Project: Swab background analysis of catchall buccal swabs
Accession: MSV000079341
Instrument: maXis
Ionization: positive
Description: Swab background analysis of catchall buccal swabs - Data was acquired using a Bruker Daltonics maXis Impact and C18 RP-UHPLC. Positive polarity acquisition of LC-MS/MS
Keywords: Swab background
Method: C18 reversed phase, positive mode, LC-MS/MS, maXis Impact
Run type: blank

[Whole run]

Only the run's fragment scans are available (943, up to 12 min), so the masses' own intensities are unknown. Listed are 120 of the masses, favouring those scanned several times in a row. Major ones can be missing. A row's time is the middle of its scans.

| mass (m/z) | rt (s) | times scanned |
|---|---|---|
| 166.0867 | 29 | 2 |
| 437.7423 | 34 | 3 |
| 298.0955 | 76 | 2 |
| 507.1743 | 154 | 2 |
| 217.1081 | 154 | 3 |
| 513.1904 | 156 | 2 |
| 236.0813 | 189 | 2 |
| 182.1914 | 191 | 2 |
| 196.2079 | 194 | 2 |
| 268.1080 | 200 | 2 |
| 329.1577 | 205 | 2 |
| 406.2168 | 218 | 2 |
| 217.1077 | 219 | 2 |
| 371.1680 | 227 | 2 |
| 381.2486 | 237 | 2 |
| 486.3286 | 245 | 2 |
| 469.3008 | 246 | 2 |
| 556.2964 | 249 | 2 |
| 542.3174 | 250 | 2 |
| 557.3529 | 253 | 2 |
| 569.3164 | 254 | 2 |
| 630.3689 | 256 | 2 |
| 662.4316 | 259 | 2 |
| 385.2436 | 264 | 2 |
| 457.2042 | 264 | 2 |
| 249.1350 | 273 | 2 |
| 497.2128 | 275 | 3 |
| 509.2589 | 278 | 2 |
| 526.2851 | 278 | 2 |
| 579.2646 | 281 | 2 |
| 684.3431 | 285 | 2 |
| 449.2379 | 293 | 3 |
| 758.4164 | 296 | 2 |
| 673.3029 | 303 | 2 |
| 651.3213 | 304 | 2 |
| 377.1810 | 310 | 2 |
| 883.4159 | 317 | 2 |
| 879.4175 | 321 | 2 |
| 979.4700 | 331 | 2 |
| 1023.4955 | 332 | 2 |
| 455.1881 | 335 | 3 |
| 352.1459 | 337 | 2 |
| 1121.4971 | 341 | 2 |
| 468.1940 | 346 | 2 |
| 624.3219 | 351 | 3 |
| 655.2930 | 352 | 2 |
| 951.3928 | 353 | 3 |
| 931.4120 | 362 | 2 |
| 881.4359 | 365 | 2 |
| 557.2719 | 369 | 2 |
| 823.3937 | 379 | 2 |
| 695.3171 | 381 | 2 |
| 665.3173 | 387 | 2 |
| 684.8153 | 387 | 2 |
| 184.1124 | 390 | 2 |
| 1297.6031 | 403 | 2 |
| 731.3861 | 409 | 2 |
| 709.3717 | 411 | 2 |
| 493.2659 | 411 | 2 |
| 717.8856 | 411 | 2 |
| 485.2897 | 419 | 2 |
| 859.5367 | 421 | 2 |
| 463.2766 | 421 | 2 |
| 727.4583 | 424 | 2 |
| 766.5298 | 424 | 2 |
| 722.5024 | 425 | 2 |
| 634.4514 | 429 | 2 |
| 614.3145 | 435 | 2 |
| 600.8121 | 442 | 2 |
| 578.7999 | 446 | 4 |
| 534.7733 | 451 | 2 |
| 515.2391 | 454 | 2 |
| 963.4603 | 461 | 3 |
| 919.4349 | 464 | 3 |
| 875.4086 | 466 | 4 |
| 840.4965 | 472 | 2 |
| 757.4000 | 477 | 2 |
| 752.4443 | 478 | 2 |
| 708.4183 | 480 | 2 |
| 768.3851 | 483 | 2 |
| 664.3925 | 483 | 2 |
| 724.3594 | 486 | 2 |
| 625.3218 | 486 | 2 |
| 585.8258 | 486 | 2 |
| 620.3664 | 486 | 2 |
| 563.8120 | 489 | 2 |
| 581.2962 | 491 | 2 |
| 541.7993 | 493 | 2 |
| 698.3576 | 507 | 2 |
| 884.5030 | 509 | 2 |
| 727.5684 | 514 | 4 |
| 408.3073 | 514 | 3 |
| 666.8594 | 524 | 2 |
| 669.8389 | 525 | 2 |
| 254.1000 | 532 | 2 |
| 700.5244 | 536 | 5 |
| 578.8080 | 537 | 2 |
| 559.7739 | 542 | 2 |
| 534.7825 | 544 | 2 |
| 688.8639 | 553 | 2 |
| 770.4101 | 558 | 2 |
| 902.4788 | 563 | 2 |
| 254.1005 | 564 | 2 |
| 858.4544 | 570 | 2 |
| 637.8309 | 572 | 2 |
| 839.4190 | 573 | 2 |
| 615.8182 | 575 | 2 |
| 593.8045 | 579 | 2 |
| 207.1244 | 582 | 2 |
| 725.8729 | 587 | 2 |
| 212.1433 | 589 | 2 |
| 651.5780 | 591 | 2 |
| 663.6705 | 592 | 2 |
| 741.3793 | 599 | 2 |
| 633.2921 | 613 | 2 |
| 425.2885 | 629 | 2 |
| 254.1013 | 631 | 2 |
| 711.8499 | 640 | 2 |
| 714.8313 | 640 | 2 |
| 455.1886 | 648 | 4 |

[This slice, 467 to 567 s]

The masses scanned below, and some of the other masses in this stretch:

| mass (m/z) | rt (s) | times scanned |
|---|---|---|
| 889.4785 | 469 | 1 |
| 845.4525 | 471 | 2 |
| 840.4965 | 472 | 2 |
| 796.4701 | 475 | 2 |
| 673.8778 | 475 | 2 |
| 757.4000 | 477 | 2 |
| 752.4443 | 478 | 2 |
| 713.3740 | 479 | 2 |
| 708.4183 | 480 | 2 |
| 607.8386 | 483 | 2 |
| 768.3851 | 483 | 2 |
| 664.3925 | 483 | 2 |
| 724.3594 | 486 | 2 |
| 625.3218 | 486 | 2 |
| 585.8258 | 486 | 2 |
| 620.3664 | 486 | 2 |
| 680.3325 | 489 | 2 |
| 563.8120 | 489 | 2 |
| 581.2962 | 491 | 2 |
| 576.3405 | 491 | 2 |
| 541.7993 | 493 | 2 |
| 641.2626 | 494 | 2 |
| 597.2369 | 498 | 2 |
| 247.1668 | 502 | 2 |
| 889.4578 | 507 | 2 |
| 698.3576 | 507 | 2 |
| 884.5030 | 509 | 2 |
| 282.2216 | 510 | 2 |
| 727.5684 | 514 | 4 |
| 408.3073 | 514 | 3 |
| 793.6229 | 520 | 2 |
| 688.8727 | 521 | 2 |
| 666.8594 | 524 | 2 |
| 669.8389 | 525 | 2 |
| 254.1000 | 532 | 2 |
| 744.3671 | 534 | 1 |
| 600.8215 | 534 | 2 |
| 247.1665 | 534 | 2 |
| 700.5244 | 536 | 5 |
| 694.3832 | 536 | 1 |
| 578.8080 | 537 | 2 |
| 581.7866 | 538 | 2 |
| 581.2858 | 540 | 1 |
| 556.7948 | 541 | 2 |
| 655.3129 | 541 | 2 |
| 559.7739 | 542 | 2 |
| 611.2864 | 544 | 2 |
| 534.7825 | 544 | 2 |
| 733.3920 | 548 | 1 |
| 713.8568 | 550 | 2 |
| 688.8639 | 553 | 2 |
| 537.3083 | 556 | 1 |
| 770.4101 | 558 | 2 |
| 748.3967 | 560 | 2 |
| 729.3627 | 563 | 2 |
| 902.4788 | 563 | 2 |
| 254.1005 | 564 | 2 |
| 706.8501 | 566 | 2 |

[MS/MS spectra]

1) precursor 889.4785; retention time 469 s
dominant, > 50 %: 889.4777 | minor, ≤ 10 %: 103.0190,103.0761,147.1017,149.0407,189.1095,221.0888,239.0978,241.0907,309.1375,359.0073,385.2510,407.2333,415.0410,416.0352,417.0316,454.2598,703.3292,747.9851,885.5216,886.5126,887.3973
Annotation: No confident formula. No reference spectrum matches.

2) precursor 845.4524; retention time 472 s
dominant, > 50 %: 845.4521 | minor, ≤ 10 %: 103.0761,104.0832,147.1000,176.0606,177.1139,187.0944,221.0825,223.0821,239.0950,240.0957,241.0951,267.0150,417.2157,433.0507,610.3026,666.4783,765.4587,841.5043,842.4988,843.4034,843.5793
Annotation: Low-mass fragments fit 104.0832 C3H10N3O+. No confident formula. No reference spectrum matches.

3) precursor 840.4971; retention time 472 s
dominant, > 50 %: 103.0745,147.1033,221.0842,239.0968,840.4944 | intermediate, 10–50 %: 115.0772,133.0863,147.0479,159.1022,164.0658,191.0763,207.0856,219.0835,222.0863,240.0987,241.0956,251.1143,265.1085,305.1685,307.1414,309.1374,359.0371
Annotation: Low-mass fragments fit 115.0772 C6H11O2+. No confident formula. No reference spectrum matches.

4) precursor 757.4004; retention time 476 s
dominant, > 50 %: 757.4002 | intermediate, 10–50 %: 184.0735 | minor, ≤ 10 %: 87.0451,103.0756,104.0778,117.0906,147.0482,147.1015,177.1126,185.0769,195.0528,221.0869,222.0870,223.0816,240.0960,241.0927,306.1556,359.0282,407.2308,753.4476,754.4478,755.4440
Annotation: Low-mass fragments fit 87.0451 C4H7O2+. No confident formula. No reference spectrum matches.

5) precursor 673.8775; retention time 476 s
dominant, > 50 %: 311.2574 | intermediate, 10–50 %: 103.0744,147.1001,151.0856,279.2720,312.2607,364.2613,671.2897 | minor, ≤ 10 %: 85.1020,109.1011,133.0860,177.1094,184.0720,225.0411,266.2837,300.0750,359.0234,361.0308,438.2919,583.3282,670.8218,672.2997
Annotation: Low-mass fragments fit 85.1020 C6H13+. No confident formula. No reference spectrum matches.

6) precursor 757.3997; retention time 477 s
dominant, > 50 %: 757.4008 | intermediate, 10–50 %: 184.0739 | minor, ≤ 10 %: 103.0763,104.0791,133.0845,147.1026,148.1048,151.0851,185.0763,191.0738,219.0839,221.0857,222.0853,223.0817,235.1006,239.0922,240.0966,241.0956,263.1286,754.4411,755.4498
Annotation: No confident formula. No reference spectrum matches.

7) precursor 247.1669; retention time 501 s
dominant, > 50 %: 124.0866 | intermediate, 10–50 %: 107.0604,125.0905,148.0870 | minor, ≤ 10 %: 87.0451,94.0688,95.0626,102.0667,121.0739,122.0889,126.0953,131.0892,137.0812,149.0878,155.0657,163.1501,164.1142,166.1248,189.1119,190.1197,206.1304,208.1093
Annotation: Ion formula probably C16H23O2+. This scan alone may not settle the call. Estimated probability 0.79.
Annotated peaks:
- 87.0451 C4H7O2+ loss of C12H16

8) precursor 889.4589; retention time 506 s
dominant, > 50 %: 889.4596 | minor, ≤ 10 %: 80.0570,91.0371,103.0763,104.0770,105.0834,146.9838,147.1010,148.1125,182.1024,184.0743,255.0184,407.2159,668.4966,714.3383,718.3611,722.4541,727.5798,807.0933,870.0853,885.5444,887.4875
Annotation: No confident formula. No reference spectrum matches.

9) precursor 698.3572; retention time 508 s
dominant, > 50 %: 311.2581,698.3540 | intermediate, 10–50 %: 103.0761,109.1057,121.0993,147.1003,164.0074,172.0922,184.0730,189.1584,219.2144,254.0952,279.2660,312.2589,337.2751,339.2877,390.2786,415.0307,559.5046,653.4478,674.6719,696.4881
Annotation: No confident formula. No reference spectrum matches.

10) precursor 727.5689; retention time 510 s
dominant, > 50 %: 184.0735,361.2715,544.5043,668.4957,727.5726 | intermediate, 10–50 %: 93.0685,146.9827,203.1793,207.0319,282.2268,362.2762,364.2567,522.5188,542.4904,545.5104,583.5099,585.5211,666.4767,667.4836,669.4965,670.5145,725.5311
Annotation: Ion formula probably C39H81N2NaO6P+. Estimated probability 0.66.
Annotated peaks:
- 668.4957 C36H72NNaO6P+ loss of C3H9N
- 670.5145 C36H74NNaO6P+ loss of C3H7N
- 727.5726 C39H81N2NaO6P+ (precursor)

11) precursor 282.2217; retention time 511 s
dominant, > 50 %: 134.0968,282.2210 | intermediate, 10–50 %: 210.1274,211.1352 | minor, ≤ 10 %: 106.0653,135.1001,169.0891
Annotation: Tentatively N-phenyl-4-(2,4,4-trimethylpentan-2-yl)aniline, CC(C)(C)CC(C)(C)c1ccc(Nc2ccccc2)cc1 (C20H27N, [M+H]+). Estimated probability 0.58. Likely class: Benzene and substituted derivatives.
Annotated peaks:
- 106.0653 C7H8N+ loss of C13H20
- 134.0968 C9H12N+ loss of C11H16
- 210.1274 C15H16N+ loss of C5H12
- 282.2210 C20H28N+ (precursor)
Candidates for C20H27N [M+H]+, with the chance of each:
- N-phenyl-4-(2,4,4-trimethylpentan-2-yl)aniline, CC(C)(C)CC(C)(C)c1ccc(Nc2ccccc2)cc1: 0.58
- DBDPA, CC(C)(C)c1ccc(Nc2ccc(C(C)(C)C)cc2)cc1: 0.10
- 4-(2-methylheptan-2-yl)-N-phenylaniline, CCCCCC(C)(C)c1ccc(Nc2ccccc2)cc1: 0.06
- other: 0.26

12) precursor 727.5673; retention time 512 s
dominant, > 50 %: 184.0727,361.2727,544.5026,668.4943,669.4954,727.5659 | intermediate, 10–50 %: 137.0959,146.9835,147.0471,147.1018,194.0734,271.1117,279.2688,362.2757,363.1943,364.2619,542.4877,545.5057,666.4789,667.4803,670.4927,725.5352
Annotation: Ion C39H81N2NaO6P+, likely [M+Na]+ of C39H81N2O6P; structure open. This scan alone may not settle the call. Estimated probability 0.83.
Annotated peaks:
- 137.0959 C9H13O+
- 668.4943 C36H72NNaO6P+ loss of C3H9N
- 669.4954 C35H71N2NaO6P+ loss of C4H10
- 727.5659 C39H81N2NaO6P+ (precursor)

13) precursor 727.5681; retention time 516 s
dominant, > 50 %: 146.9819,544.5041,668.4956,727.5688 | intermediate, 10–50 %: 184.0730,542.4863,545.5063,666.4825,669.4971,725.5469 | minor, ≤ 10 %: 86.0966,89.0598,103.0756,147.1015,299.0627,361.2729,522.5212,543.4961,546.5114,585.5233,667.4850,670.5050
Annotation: Ion C39H81N2NaO6P+, likely [M+Na]+ of C39H81N2O6P; structure open. Estimated probability 0.89.
Annotated peaks:
- 86.0966 C5H12N+
- 103.0756 C5H11O2+
- 668.4956 C36H72NNaO6P+ loss of C3H9N
- 727.5688 C39H81N2NaO6P+ (precursor)

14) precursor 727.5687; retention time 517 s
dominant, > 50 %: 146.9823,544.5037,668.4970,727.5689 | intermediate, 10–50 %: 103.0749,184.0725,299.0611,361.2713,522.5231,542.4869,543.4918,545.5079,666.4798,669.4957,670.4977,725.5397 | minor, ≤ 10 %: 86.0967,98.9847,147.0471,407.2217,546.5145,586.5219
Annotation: Ion C39H81N2NaO6P+, likely [M+Na]+ of C39H81N2O6P; structure open. Estimated probability 0.87.
Annotated peaks:
- 86.0967 C5H12N+
- 103.0749 C5H11O2+
- 146.9823 C2H5NaO4P+
- 668.4970 C36H72NNaO6P+ loss of C3H9N
- 669.4957 C35H71N2NaO6P+ loss of C4H10
- 727.5689 C39H81N2NaO6P+ (precursor)

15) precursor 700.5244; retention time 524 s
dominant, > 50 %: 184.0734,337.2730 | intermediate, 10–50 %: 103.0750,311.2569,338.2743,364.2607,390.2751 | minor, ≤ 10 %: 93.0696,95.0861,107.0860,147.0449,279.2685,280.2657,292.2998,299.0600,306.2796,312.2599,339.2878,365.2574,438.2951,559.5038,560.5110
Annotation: Ion formula probably C39H75NO7P+. Estimated probability 0.83. Likely class: Glycerophospholipids.
Annotated peaks:
- 93.0696 C7H9+
- 95.0861 C7H11+
- 103.0750 C5H11O2+
- 107.0860 C8H11+
- 147.0449 C9H7O2+
- 184.0734 C5H15NO4P+
- 279.2685 C19H35O+
- 280.2657 C18H34NO+
- 292.2998 C20H38N+
- 306.2796 C20H36NO+
- 311.2569 C19H35O3+
- 337.2730 C21H37O3+
- 339.2878 C21H39O3+
- 390.2751 C20H41NO4P+
- 438.2951 C21H45NO6P+

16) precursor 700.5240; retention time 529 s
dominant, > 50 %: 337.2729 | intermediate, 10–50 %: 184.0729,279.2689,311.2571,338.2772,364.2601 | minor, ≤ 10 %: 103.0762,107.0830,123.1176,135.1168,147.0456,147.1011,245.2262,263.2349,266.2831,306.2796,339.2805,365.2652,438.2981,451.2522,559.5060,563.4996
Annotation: Composition C39H75NO7P+; not identified further. Estimated probability 1.00. Likely class: Glycerophospholipids.
Annotated peaks:
- 103.0762 C5H11O2+
- 123.1176 C9H15+
- 135.1168 C10H15+
- 184.0729 C5H15NO4P+
- 266.2831 C18H36N+
- 279.2689 C19H35O+
- 306.2796 C20H36NO+
- 311.2571 C19H35O3+
- 337.2729 C21H37O3+
- 438.2981 C21H45NO6P+
- 559.5060 C37H67O3+ loss of C2H8NO4P

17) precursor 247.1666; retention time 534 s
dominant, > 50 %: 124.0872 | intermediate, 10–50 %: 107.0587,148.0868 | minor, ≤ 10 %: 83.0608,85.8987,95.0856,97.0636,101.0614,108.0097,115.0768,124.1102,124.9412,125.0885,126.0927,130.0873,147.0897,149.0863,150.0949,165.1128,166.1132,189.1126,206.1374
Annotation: Ion formula probably C12H19N6+. Estimated probability 0.74.
Annotated peaks:
- 107.0587 C6H7N2+ loss of C6H12N4
- 124.0872 C6H10N3+ loss of C6H9N3
- 148.0868 C8H10N3+ loss of C4H9N3
- 165.1128 C8H13N4+ loss of C4H6N2
- 189.1126 C10H13N4+ loss of C2H6N2

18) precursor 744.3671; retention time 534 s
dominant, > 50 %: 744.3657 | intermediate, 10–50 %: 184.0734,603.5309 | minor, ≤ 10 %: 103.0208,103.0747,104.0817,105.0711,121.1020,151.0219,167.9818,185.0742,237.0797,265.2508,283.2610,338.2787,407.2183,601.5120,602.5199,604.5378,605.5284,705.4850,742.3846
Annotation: Low-mass fragments fit 121.1020 C9H13+, 104.0817 C3H10N3O+. No confident formula. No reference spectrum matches.

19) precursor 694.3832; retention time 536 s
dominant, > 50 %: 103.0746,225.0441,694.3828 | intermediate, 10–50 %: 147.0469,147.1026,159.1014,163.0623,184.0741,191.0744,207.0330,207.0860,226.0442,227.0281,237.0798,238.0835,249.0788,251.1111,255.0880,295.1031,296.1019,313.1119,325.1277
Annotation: No confident formula. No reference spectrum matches.

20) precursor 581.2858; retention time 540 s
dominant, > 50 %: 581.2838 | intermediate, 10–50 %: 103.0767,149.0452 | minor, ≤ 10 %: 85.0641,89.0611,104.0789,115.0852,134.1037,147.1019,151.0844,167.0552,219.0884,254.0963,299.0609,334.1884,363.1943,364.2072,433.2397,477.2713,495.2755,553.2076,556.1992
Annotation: Low-mass fragments fit 115.0852 C5H11N2O+, 89.0611 C4H9O2+. Often a marker: 89.0611 (polyethylene glycol unit); isomers are possible. No confident formula. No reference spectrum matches.

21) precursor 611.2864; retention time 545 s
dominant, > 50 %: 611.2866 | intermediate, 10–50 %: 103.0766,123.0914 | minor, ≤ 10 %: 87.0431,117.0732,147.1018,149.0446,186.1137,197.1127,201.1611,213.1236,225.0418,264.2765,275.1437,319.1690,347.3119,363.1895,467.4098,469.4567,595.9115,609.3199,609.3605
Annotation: Low-mass fragments fit 87.0431 C4H7O2+. No confident formula. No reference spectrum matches.

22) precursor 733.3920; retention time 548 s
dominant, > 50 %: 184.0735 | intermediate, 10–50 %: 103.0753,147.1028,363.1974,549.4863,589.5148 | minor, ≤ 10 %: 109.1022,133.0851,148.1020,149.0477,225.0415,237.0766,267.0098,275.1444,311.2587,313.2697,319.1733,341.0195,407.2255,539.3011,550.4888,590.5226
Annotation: Low-mass fragments fit 109.1022 C8H13+. No confident formula. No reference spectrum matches.

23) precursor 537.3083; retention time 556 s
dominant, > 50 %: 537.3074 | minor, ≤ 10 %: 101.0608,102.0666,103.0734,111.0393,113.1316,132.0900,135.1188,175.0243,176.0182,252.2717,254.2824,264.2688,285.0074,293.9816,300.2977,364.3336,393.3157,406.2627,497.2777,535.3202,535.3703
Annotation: Ion formula probably C31H47NaO4P+. This ion alone may not settle the call.

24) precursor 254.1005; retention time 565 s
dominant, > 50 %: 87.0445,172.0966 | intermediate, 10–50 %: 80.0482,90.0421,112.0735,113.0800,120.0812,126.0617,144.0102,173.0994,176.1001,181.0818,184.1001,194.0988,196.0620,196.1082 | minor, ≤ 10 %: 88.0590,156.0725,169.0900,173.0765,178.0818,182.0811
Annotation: Neutral losses: C2H8NO4P to 113.0800. Low-mass fragments fit 87.0445 C4H7O2+. Tentative formulas, best first: C12H16NO5+ 0.25. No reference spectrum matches.

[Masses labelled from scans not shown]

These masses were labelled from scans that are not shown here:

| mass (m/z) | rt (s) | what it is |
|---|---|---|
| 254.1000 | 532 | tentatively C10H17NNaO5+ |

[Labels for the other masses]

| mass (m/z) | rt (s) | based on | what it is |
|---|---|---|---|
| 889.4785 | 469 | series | probably a PEG-type polymer or detergent, in a series 44.026 Da apart in neutral mass |
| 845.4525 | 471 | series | probably a PEG-type polymer or detergent, in a series 44.026 Da apart in neutral mass |
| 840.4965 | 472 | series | probably a PEG-type polymer or detergent, in a series 44.026 Da apart in neutral mass |
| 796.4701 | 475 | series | probably a PEG-type polymer or detergent, in a series 44.026 Da apart in neutral mass |
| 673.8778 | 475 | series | probably a PEG-type polymer or detergent, in a series 44.026 Da apart in neutral mass |
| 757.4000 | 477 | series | probably a PEG-type polymer or detergent, in a series 44.026 Da apart in neutral mass |
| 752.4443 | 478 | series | probably a PEG-type polymer or detergent, in a series 44.026 Da apart in neutral mass |
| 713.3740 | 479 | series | probably a PEG-type polymer or detergent, in a series 44.026 Da apart in neutral mass |
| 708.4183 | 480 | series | probably a PEG-type polymer or detergent, in a series 44.026 Da apart in neutral mass |
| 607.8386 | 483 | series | probably a PEG-type polymer or detergent, in a series 44.026 Da apart in neutral mass |
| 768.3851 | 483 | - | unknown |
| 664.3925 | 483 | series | probably a PEG-type polymer or detergent, in a series 44.026 Da apart in neutral mass |
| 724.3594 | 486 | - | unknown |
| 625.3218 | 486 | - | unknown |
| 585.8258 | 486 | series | probably a PEG-type polymer or detergent, in a series 44.026 Da apart in neutral mass |
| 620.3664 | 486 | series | probably a PEG-type polymer or detergent, in a series 44.026 Da apart in neutral mass |
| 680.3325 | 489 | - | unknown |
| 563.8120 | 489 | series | probably a PEG-type polymer or detergent, in a series 44.026 Da apart in neutral mass |
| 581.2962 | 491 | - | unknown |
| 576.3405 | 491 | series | probably a PEG-type polymer or detergent, in a series 44.026 Da apart in neutral mass |
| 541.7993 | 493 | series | probably a PEG-type polymer or detergent, in a series 44.026 Da apart in neutral mass |
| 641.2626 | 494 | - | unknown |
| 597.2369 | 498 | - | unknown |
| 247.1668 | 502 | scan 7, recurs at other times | tentatively C16H23O2+ (perhaps background, or a peak's tail) |
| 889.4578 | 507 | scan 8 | unknown |
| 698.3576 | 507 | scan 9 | unknown |
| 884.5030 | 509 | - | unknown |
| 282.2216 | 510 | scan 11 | tentatively N-phenyl-4-(2,4,4-trimethylpentan-2-yl)aniline, C20H27N [M+H]+, usually a lab contaminant |
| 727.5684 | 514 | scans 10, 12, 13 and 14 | probably C39H81N2O6P [M+Na]+ |
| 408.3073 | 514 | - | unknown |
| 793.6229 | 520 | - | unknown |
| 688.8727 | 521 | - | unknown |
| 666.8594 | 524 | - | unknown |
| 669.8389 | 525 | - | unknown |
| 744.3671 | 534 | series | probably a PEG-type polymer or detergent, in a series 44.026 Da apart in neutral mass |
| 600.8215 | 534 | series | probably a PEG-type polymer or detergent, in a series 44.026 Da apart in neutral mass |
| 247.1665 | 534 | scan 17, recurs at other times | tentatively C12H19N6+ (perhaps background, or a peak's tail) |
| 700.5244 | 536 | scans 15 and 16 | tentatively C39H75NO7P+ |
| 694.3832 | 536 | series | probably a PEG-type polymer or detergent, in a series 44.026 Da apart in neutral mass |
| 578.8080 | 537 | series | probably a PEG-type polymer or detergent, in a series 44.026 Da apart in neutral mass |
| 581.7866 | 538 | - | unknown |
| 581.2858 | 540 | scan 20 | unknown |
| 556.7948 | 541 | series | probably a PEG-type polymer or detergent, in a series 44.026 Da apart in neutral mass |
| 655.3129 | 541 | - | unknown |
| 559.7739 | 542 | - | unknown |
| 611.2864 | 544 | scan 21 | unknown |
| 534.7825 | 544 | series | probably a PEG-type polymer or detergent, in a series 44.026 Da apart in neutral mass |
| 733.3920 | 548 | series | probably a PEG-type polymer or detergent, in a series 44.026 Da apart in neutral mass |
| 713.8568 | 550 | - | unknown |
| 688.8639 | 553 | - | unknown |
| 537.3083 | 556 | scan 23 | tentatively C31H47NaO4P+ |
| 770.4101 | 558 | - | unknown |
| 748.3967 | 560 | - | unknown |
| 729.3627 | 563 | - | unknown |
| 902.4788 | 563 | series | probably a PEG-type polymer or detergent, in a series 44.026 Da apart in neutral mass |
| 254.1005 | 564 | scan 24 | unknown |
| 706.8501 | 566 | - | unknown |